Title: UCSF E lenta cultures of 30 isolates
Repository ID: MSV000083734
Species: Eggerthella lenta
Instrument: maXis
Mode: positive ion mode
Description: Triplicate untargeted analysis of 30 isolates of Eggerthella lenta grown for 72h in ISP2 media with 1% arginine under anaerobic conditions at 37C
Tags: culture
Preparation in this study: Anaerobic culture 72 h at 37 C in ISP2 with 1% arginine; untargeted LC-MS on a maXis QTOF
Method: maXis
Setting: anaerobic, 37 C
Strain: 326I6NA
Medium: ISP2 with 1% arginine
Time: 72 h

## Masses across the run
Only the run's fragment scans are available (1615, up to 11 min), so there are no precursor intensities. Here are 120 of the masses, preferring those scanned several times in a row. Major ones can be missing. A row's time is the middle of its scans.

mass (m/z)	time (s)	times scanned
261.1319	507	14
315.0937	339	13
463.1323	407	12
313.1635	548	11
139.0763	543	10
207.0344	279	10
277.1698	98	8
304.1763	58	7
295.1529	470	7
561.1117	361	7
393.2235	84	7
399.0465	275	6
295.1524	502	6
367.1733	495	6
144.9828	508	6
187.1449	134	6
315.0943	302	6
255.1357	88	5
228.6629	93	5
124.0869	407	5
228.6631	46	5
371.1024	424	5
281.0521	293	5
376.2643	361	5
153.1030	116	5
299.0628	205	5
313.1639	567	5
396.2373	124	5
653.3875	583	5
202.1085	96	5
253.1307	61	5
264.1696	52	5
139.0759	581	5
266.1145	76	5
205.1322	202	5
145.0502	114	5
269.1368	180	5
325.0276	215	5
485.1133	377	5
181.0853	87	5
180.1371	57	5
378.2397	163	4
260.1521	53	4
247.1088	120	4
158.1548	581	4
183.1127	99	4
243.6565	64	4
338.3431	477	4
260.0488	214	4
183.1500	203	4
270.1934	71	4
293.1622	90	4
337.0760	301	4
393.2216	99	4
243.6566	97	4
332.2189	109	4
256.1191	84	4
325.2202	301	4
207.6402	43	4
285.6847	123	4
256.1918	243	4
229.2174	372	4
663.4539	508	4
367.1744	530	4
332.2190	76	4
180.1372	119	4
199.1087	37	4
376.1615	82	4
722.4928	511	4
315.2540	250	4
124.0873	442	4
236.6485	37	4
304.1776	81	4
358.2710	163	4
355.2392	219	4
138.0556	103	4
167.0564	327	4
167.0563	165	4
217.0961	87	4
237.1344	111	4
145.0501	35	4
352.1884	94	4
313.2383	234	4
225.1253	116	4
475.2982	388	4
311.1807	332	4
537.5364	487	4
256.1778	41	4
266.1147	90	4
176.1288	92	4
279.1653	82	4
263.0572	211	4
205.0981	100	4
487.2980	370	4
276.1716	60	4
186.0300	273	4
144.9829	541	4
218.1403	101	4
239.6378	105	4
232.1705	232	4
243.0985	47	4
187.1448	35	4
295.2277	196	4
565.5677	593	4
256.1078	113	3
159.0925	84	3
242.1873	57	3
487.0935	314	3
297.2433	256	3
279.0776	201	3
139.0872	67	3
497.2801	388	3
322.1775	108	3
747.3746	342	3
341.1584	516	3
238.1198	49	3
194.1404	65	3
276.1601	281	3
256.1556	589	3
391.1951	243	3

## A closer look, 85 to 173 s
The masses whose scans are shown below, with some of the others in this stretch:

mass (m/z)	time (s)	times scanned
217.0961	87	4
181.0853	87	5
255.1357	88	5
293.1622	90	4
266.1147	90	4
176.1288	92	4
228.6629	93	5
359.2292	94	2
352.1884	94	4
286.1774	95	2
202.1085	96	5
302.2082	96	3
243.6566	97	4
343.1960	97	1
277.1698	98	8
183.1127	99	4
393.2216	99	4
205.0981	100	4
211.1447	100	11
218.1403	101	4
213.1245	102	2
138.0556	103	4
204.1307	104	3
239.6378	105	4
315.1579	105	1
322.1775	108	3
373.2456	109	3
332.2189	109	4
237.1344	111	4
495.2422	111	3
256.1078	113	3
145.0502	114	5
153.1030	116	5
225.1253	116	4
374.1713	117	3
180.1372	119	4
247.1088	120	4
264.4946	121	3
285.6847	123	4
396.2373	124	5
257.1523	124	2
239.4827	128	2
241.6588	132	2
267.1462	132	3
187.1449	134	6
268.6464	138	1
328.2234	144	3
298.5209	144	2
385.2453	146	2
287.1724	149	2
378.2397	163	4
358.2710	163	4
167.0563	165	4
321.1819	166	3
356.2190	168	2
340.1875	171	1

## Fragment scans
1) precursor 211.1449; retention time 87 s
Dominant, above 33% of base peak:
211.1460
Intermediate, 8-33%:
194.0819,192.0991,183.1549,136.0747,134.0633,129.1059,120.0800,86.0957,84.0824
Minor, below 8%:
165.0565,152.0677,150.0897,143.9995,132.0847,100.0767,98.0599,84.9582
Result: Best ion formula, uncertain: C11H19N2O2+. This scan alone may not settle the call.

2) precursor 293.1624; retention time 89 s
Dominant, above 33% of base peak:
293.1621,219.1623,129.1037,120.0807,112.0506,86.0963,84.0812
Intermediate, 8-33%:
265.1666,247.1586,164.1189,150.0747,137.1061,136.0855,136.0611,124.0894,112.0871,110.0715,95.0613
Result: Precursor loses CO to 265.1666, C2H2O3 to 219.1623, C5H7NO3 to 164.1189. Formula candidates: C14H21N4O3+, score 0.73. Top candidate: [M+H]+ of C14H20N4O3. If C14H21N4O3+: assigned ions: 265.1666 C13H21N4O2+, 164.1189 C9H14N3+, 120.0807 C8H10N+, 112.0871 C5H10N3+, 112.0506 C4H6N3O+, 110.0715 C5H8N3+, 95.0613 C5H7N2+, 86.0963 C5H12N+, 84.0812 C5H10N+. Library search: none.

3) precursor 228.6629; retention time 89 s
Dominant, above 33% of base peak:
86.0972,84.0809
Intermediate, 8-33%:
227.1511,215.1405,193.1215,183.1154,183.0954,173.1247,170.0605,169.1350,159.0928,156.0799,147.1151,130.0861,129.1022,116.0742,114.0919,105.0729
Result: Formula: undetermined. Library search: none.

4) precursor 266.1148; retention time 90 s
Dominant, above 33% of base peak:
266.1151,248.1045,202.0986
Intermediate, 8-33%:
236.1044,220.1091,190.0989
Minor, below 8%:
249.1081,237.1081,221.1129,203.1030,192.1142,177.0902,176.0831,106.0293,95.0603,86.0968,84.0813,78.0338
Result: C12H16N3O4+; most likely C12H15N3O4 as [M+H]+. No structure assigned. Estimated probability 0.89.
Peak assignments: 266.1151 C12H16N3O4+ precursor; 248.1045 C12H14N3O3+ loss of H2O; 236.1044 C11H14N3O3+ loss of CH2O; 220.1091 C11H14N3O2+ loss of CH2O2; 202.0986 C11H12N3O+ loss of CH2O2 + H2O; 192.1142 C10H14N3O+ loss of C2H2O3; 176.0831 C9H10N3O+ loss of C3H6O3; 106.0293 C6H4NO+; 95.0603 C5H7N2+; 86.0968 C5H12N+; 78.0338 C5H4N+

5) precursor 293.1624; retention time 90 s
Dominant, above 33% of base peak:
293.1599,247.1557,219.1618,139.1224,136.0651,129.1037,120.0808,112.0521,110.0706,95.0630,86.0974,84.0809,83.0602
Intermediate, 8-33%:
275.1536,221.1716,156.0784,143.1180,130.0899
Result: Precursor loses CH2O2 to 247.1557, C2H2O3 to 219.1618. Low-mass fragments fit 139.1224 C8H15N2+, 120.0808 C8H10N+, 86.0974 C5H12N+, 84.0809 C5H10N+, 83.0602 C4H7N2+. Formula candidates: C14H21N4O3+, score 0.11. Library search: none.

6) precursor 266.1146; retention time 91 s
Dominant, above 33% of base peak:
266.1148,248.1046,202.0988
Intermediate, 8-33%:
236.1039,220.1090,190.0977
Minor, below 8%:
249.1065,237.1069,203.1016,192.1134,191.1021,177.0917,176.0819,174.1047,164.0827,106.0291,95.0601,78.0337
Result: C12H16N3O4+; most likely C12H15N3O4 as [M+H]+. No structure assigned. Estimated probability 0.89.
Peak assignments: 266.1148 C12H16N3O4+ precursor; 248.1046 C12H14N3O3+ loss of H2O; 236.1039 C11H14N3O3+ loss of CH2O; 220.1090 C11H14N3O2+ loss of CH2O2; 202.0988 C11H12N3O+ loss of CH2O2 + H2O; 192.1134 C10H14N3O+ loss of C2H2O3; 190.0977 C10H12N3O+ loss of C2H4O3; 177.0917 C11H13O2+ loss of CH3N3O2; 176.0819 C9H10N3O+ loss of C3H6O3; 164.0827 C8H10N3O+; 106.0291 C6H4NO+; 95.0601 C5H7N2+; 78.0337 C5H4N+

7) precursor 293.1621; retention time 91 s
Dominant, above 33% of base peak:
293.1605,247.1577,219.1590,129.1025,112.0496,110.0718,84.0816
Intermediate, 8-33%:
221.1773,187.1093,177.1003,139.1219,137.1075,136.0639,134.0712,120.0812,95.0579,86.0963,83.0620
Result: Precursor loses CH2O2 to 247.1577. Low-mass fragments fit 137.1075 C8H13N2+, 134.0712 C7H8N3+, 120.0812 C8H10N+, 86.0963 C5H12N+, 84.0816 C5H10N+. Formula: undetermined. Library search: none.

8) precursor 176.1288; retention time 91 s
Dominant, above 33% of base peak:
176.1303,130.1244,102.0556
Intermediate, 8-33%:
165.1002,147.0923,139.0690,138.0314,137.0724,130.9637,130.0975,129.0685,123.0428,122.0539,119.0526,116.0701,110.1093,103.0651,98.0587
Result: Precursor loses CH2O2 to 130.1244. Low-mass fragments fit 116.0701 C5H10NO2+, 102.0556 C4H8NO2+. Formula: undetermined. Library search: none.

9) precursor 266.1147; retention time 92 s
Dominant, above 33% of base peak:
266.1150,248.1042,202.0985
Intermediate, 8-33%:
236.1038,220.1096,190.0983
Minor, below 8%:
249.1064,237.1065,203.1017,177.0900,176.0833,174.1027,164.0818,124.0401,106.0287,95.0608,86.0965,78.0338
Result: C12H16N3O4+; most likely C12H15N3O4 as [M+H]+. No structure assigned. Estimated probability 0.78.
Peak assignments: 266.1150 C12H16N3O4+ precursor; 248.1042 C12H14N3O3+ loss of H2O; 236.1038 C11H14N3O3+ loss of CH2O; 220.1096 C11H14N3O2+ loss of CH2O2; 202.0985 C11H12N3O+ loss of CH2O2 + H2O; 190.0983 C10H12N3O+ loss of C2H4O3; 174.1027 C10H12N3+ loss of C2H4O4; 164.0818 C8H10N3O+; 124.0401 C6H6NO2+; 106.0287 C6H4NO+; 95.0608 C5H7N2+

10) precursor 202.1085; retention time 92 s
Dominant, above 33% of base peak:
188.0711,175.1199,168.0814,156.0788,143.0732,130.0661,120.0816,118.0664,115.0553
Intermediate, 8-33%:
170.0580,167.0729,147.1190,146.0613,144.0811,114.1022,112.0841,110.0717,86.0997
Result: Best ion formula, uncertain: C9H16NO4+. The call may need more than this one scan. Some main peaks are unassigned, so the spectrum may be mixed.

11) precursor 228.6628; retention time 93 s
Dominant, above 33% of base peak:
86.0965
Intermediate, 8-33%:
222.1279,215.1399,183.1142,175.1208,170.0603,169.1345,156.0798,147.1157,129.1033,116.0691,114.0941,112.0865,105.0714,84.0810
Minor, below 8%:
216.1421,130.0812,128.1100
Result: Formula: undetermined. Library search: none.

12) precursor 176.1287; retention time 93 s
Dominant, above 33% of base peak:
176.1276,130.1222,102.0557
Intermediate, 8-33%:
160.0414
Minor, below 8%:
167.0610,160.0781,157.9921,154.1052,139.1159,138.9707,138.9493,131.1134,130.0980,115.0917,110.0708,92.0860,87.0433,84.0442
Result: C8H18NO3+; most likely C8H17NO3 as [M+H]+. No structure assigned. Estimated probability 0.93.
Peak assignments: 176.1276 C8H18NO3+ precursor; 130.1222 C7H16NO+ loss of CH2O2; 102.0557 C4H8NO2+ loss of C4H10O; 87.0433 C4H7O2+ loss of C4H11NO; 84.0442 C4H6NO+

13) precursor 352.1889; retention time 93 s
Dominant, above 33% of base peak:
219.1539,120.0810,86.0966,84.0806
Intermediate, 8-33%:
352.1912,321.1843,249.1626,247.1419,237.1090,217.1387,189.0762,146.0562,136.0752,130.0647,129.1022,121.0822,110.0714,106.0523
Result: Best ion formula, uncertain: C17H26N3O5+. Estimated probability 0.56.
Peak assignments: 352.1912 C17H26N3O5+ precursor; 189.0762 C8H13O5+; 146.0562 C4H8N3O3+; 136.0752 C8H10NO+; 130.0647 C9H8N+; 129.1022 C6H13N2O+; 120.0810 C8H10N+; 110.0714 C5H8N3+; 106.0523 C6H6N2+•; 86.0966 C5H12N+; 84.0806 C5H10N+
Candidates for C17H25N3O5 [M+H]+, with the chance of each: Phe-Val-Ser, CC(C)C(NC(=O)C(N)Cc1ccccc1)C(=O)NC(CO)C(=O)O (19%); Phe-Ser-Val, CC(C)C(NC(=O)C(CO)NC(=O)C(N)Cc1ccccc1)C(=O)O (8%); other (73%)

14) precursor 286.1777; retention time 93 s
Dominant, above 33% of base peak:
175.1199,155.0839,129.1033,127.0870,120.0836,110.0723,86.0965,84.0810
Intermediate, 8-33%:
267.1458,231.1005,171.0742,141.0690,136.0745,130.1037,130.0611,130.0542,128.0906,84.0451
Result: C13H24N3O4+; most likely C13H23N3O4 as [M+H]+. No structure assigned. This scan alone may not settle the call. Estimated probability 0.78.
Peak assignments: 130.0611 C4H8N3O2+; 129.1033 C6H13N2O+; 127.0870 C6H11N2O+; 110.0723 C5H8N3+; 86.0965 C5H12N+; 84.0810 C5H10N+; 84.0451 C4H6NO+

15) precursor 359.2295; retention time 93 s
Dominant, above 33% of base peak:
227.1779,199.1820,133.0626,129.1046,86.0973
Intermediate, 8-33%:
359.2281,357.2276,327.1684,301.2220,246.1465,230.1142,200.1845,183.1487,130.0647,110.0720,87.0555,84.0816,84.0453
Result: C16H31N4O5+; most likely C16H30N4O5 as [M+H]+. No structure assigned. Estimated probability 0.94.
Peak assignments: 359.2281 C16H31N4O5+ precursor; 230.1142 C9H16N3O4+; 199.1820 C11H23N2O+; 183.1487 C10H19N2O+; 130.0647 C9H8N+; 110.0720 C5H8N3+; 87.0555 C3H7N2O+; 86.0973 C5H12N+; 84.0816 C5H10N+; 84.0453 C4H6NO+
Candidates for C16H30N4O5 [M+H]+, with the chance of each: Ile-Leu-Asn, CCC(C)C(N)C(=O)NC(CC(C)C)C(=O)NC(CC(N)=O)C(=O)O (5%); Leu-Ile-Asn, CCC(C)C(NC(=O)C(N)CC(C)C)C(=O)NC(CC(N)=O)C(=O)O (4%); Leu-Leu-Asn, CC(C)CC(N)C(=O)NC(CC(C)C)C(=O)NC(CC(N)=O)C(=O)O (4%); Ile-Ile-Asn, CCC(C)C(N)C(=O)NC(C(=O)NC(CC(N)=O)C(=O)O)C(C)CC (3%); other (84%)

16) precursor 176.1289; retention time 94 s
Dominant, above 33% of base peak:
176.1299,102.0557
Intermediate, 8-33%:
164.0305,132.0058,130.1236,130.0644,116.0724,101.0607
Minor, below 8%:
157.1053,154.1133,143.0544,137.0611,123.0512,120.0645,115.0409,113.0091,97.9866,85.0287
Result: C8H18NO3+; most likely C8H17NO3 as [M+H]+. No structure assigned.

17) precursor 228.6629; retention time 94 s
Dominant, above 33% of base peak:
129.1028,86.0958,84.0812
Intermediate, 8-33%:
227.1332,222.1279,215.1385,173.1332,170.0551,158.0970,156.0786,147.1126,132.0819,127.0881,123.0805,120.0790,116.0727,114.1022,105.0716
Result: Formula: undetermined. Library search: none.

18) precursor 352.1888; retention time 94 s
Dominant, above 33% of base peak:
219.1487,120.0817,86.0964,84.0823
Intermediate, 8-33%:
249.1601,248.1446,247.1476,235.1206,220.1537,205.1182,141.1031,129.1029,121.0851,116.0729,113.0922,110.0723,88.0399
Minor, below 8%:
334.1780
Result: Best ion formula, uncertain: C17H26N3O5+. Estimated probability 0.68.
Peak assignments: 334.1780 C17H24N3O4+ loss of H2O; 249.1601 C14H21N2O2+; 219.1487 C13H19N2O+; 205.1182 C8H17N2O4+; 141.1031 C7H13N2O+; 129.1029 C6H13N2O+; 120.0817 C8H10N+; 110.0723 C5H8N3+; 88.0399 C3H6NO2+; 86.0964 C5H12N+
Candidates for C17H25N3O5 [M+H]+, with the chance of each: Phe-Val-Ser, CC(C)C(NC(=O)C(N)Cc1ccccc1)C(=O)NC(CO)C(=O)O (29%); Phe-Ser-Val, CC(C)C(NC(=O)C(CO)NC(=O)C(N)Cc1ccccc1)C(=O)O (11%); Val-Phe-Ser, CC(C)C(N)C(=O)NC(Cc1ccccc1)C(=O)NC(CO)C(=O)O (5%); other (55%)

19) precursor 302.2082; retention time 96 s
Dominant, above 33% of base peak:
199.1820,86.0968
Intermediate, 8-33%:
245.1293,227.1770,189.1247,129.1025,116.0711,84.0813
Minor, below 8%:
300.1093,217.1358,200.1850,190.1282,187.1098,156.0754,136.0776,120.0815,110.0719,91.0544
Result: C14H28N3O4+; most likely C14H27N3O4 as [M+H]+. No structure assigned. Estimated probability 0.90.
Peak assignments: 227.1770 C12H23N2O2+ loss of C2H5NO2; 199.1820 C11H23N2O+; 189.1247 C8H17N2O3+; 129.1025 C6H13N2O+; 120.0815 C8H10N+; 116.0711 C5H10NO2+; 110.0719 C5H8N3+; 86.0968 C5H12N+; 84.0813 C5H10N+

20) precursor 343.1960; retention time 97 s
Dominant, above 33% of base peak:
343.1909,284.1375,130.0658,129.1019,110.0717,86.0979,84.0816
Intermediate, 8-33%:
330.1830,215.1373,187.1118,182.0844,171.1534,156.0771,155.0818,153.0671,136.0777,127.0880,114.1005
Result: Low-mass fragments fit 130.0658 C9H8N+, 84.0816 C5H10N+. Formula: undetermined. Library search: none.

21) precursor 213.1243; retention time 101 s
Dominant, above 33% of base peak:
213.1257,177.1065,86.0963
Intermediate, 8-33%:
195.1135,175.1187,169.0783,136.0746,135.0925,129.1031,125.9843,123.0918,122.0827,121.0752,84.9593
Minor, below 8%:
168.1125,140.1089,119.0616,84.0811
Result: Precursor loses H2O to 195.1135, C5H7NO3 to 84.0811. Low-mass fragments fit 129.1031 C6H13N2O+, 123.0918 C7H11N2+, 86.0963 C5H12N+, 84.0811 C5H10N+. Formula: undetermined. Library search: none.

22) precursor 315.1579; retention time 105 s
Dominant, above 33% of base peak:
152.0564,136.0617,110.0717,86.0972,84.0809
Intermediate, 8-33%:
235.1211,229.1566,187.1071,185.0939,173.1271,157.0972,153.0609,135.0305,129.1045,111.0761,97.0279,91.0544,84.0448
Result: Precursor loses C3H2O3 to 229.1566. Low-mass fragments fit 91.0544 C7H7+, 86.0972 C5H12N+, 84.0809 C5H10N+, 84.0448 C4H6NO+. Formula: undetermined. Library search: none.

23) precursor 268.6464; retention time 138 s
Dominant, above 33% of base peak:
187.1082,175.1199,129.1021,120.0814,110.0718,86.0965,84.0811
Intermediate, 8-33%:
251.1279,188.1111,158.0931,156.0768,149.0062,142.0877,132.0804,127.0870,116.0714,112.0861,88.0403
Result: Formula: undetermined. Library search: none.

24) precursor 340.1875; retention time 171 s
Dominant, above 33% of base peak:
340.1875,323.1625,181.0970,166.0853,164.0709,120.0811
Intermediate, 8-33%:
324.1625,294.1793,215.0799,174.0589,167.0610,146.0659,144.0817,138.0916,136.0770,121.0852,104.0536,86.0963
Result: Best ion formula, uncertain: C16H26N3O5+. Estimated probability 0.88.
Peak assignments: 340.1875 C16H26N3O5+ precursor; 323.1625 C16H23N2O5+ loss of NH3; 215.0799 C9H13NO5+•; 181.0970 C9H13N2O2+; 167.0610 C11H7N2+; 164.0709 C9H10NO2+; 144.0817 C10H10N+; 138.0916 C8H12NO+; 120.0811 C8H10N+; 86.0963 C5H12N+
Candidates for C16H22N2O5 [M+NH4]+, with the chance of each: CC(C)CC(NC(=O)NC(Cc1ccccc1)C(=O)O)C(=O)O (11%); other (89%)

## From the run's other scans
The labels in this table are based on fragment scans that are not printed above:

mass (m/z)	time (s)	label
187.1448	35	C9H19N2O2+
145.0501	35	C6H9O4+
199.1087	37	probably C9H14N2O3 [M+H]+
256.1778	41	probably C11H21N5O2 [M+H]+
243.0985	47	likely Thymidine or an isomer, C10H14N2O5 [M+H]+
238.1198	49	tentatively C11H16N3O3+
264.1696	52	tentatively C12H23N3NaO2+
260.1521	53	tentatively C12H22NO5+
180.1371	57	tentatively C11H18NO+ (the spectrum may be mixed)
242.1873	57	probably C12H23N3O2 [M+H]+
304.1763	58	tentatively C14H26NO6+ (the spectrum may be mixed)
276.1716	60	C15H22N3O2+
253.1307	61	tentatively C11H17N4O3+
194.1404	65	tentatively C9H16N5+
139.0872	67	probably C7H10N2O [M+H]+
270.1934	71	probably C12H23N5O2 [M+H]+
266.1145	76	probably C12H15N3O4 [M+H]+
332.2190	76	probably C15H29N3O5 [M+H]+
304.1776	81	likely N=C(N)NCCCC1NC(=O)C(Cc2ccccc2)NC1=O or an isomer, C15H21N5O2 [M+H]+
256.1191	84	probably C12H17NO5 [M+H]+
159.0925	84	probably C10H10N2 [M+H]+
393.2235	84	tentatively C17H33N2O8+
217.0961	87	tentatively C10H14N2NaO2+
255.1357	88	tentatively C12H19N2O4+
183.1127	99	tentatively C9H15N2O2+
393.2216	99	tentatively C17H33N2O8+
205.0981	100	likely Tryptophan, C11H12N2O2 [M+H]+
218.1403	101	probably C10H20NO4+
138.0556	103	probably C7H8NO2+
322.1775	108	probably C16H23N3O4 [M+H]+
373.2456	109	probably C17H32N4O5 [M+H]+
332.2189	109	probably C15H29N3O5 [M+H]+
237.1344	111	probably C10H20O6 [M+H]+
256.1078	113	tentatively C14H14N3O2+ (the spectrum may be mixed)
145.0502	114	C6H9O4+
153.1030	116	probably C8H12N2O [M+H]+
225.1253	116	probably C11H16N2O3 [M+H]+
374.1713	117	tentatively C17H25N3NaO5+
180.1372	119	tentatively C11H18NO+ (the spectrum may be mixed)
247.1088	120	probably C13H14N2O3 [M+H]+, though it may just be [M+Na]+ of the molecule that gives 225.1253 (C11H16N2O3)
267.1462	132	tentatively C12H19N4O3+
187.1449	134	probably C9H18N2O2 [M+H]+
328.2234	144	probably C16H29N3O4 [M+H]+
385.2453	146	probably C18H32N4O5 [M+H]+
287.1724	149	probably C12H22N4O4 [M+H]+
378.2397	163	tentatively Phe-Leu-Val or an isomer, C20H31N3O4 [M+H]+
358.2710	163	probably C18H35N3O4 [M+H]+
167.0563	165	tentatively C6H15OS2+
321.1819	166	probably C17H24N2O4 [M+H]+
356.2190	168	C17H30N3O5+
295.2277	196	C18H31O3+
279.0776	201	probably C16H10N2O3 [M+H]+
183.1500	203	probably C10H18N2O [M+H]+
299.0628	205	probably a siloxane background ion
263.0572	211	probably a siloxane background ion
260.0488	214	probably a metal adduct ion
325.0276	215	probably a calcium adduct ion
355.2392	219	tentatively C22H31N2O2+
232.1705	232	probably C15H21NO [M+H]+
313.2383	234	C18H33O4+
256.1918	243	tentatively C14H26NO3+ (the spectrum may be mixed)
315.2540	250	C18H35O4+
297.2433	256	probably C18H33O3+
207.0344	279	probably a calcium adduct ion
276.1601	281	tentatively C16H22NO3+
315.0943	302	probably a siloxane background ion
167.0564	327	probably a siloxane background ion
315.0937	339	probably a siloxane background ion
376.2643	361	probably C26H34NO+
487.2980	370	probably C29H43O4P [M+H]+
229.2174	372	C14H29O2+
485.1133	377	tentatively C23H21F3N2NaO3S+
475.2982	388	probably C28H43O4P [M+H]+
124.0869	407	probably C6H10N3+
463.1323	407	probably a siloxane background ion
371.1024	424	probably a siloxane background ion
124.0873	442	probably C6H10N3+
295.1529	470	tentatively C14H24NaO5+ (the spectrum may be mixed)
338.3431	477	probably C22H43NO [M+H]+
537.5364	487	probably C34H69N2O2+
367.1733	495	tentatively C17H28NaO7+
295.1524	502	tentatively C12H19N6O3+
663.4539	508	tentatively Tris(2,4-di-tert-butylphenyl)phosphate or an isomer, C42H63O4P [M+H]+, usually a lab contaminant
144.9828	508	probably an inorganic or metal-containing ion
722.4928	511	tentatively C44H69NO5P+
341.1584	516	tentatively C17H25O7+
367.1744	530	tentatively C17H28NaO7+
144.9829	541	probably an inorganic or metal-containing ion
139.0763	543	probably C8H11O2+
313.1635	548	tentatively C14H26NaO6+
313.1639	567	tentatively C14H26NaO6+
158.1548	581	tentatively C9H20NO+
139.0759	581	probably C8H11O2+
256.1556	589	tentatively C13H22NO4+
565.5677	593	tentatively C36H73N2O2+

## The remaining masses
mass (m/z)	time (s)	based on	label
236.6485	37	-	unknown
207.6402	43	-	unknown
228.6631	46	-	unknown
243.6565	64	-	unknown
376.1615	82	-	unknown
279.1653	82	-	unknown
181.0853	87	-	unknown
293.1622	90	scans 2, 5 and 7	unknown
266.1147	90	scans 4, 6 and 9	probably C12H15N3O4 [M+H]+
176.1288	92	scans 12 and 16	probably C8H17NO3 [M+H]+
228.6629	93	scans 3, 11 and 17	unknown
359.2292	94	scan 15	probably C16H30N4O5 [M+H]+
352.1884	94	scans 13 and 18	tentatively C17H26N3O5+
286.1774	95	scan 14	probably C13H23N3O4 [M+H]+
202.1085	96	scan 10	tentatively C9H16NO4+ (the spectrum may be mixed)
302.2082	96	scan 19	probably C14H27N3O4 [M+H]+
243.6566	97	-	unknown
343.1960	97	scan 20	unknown
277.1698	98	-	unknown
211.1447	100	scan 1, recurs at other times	tentatively C11H19N2O2+ (perhaps background, or a peak's tail)
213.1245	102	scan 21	unknown
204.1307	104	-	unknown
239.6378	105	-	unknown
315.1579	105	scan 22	unknown
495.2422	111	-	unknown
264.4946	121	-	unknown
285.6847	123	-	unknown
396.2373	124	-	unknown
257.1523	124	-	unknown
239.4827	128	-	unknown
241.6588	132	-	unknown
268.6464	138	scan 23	unknown
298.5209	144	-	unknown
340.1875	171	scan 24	tentatively C16H26N3O5+
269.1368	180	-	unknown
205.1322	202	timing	probably [M+Na]+ of the molecule that gives 183.1500 (C10H18N2O)
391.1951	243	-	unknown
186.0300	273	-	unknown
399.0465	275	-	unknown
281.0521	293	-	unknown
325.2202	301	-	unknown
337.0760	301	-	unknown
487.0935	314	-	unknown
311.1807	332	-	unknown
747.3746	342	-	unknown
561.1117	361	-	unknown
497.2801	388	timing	probably [M+Na]+ of the molecule that gives 475.2982 (C28H43O4P)
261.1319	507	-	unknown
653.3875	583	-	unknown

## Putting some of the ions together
- At 203 s, 2 masses probably come from one molecule, C10H18N2O: 183.1500 [M+H]+ and 205.1322 [M+Na]+.
- At 388 s, 2 masses probably come from one molecule, C28H43O4P: 475.2982 [M+H]+ and 497.2801 [M+Na]+.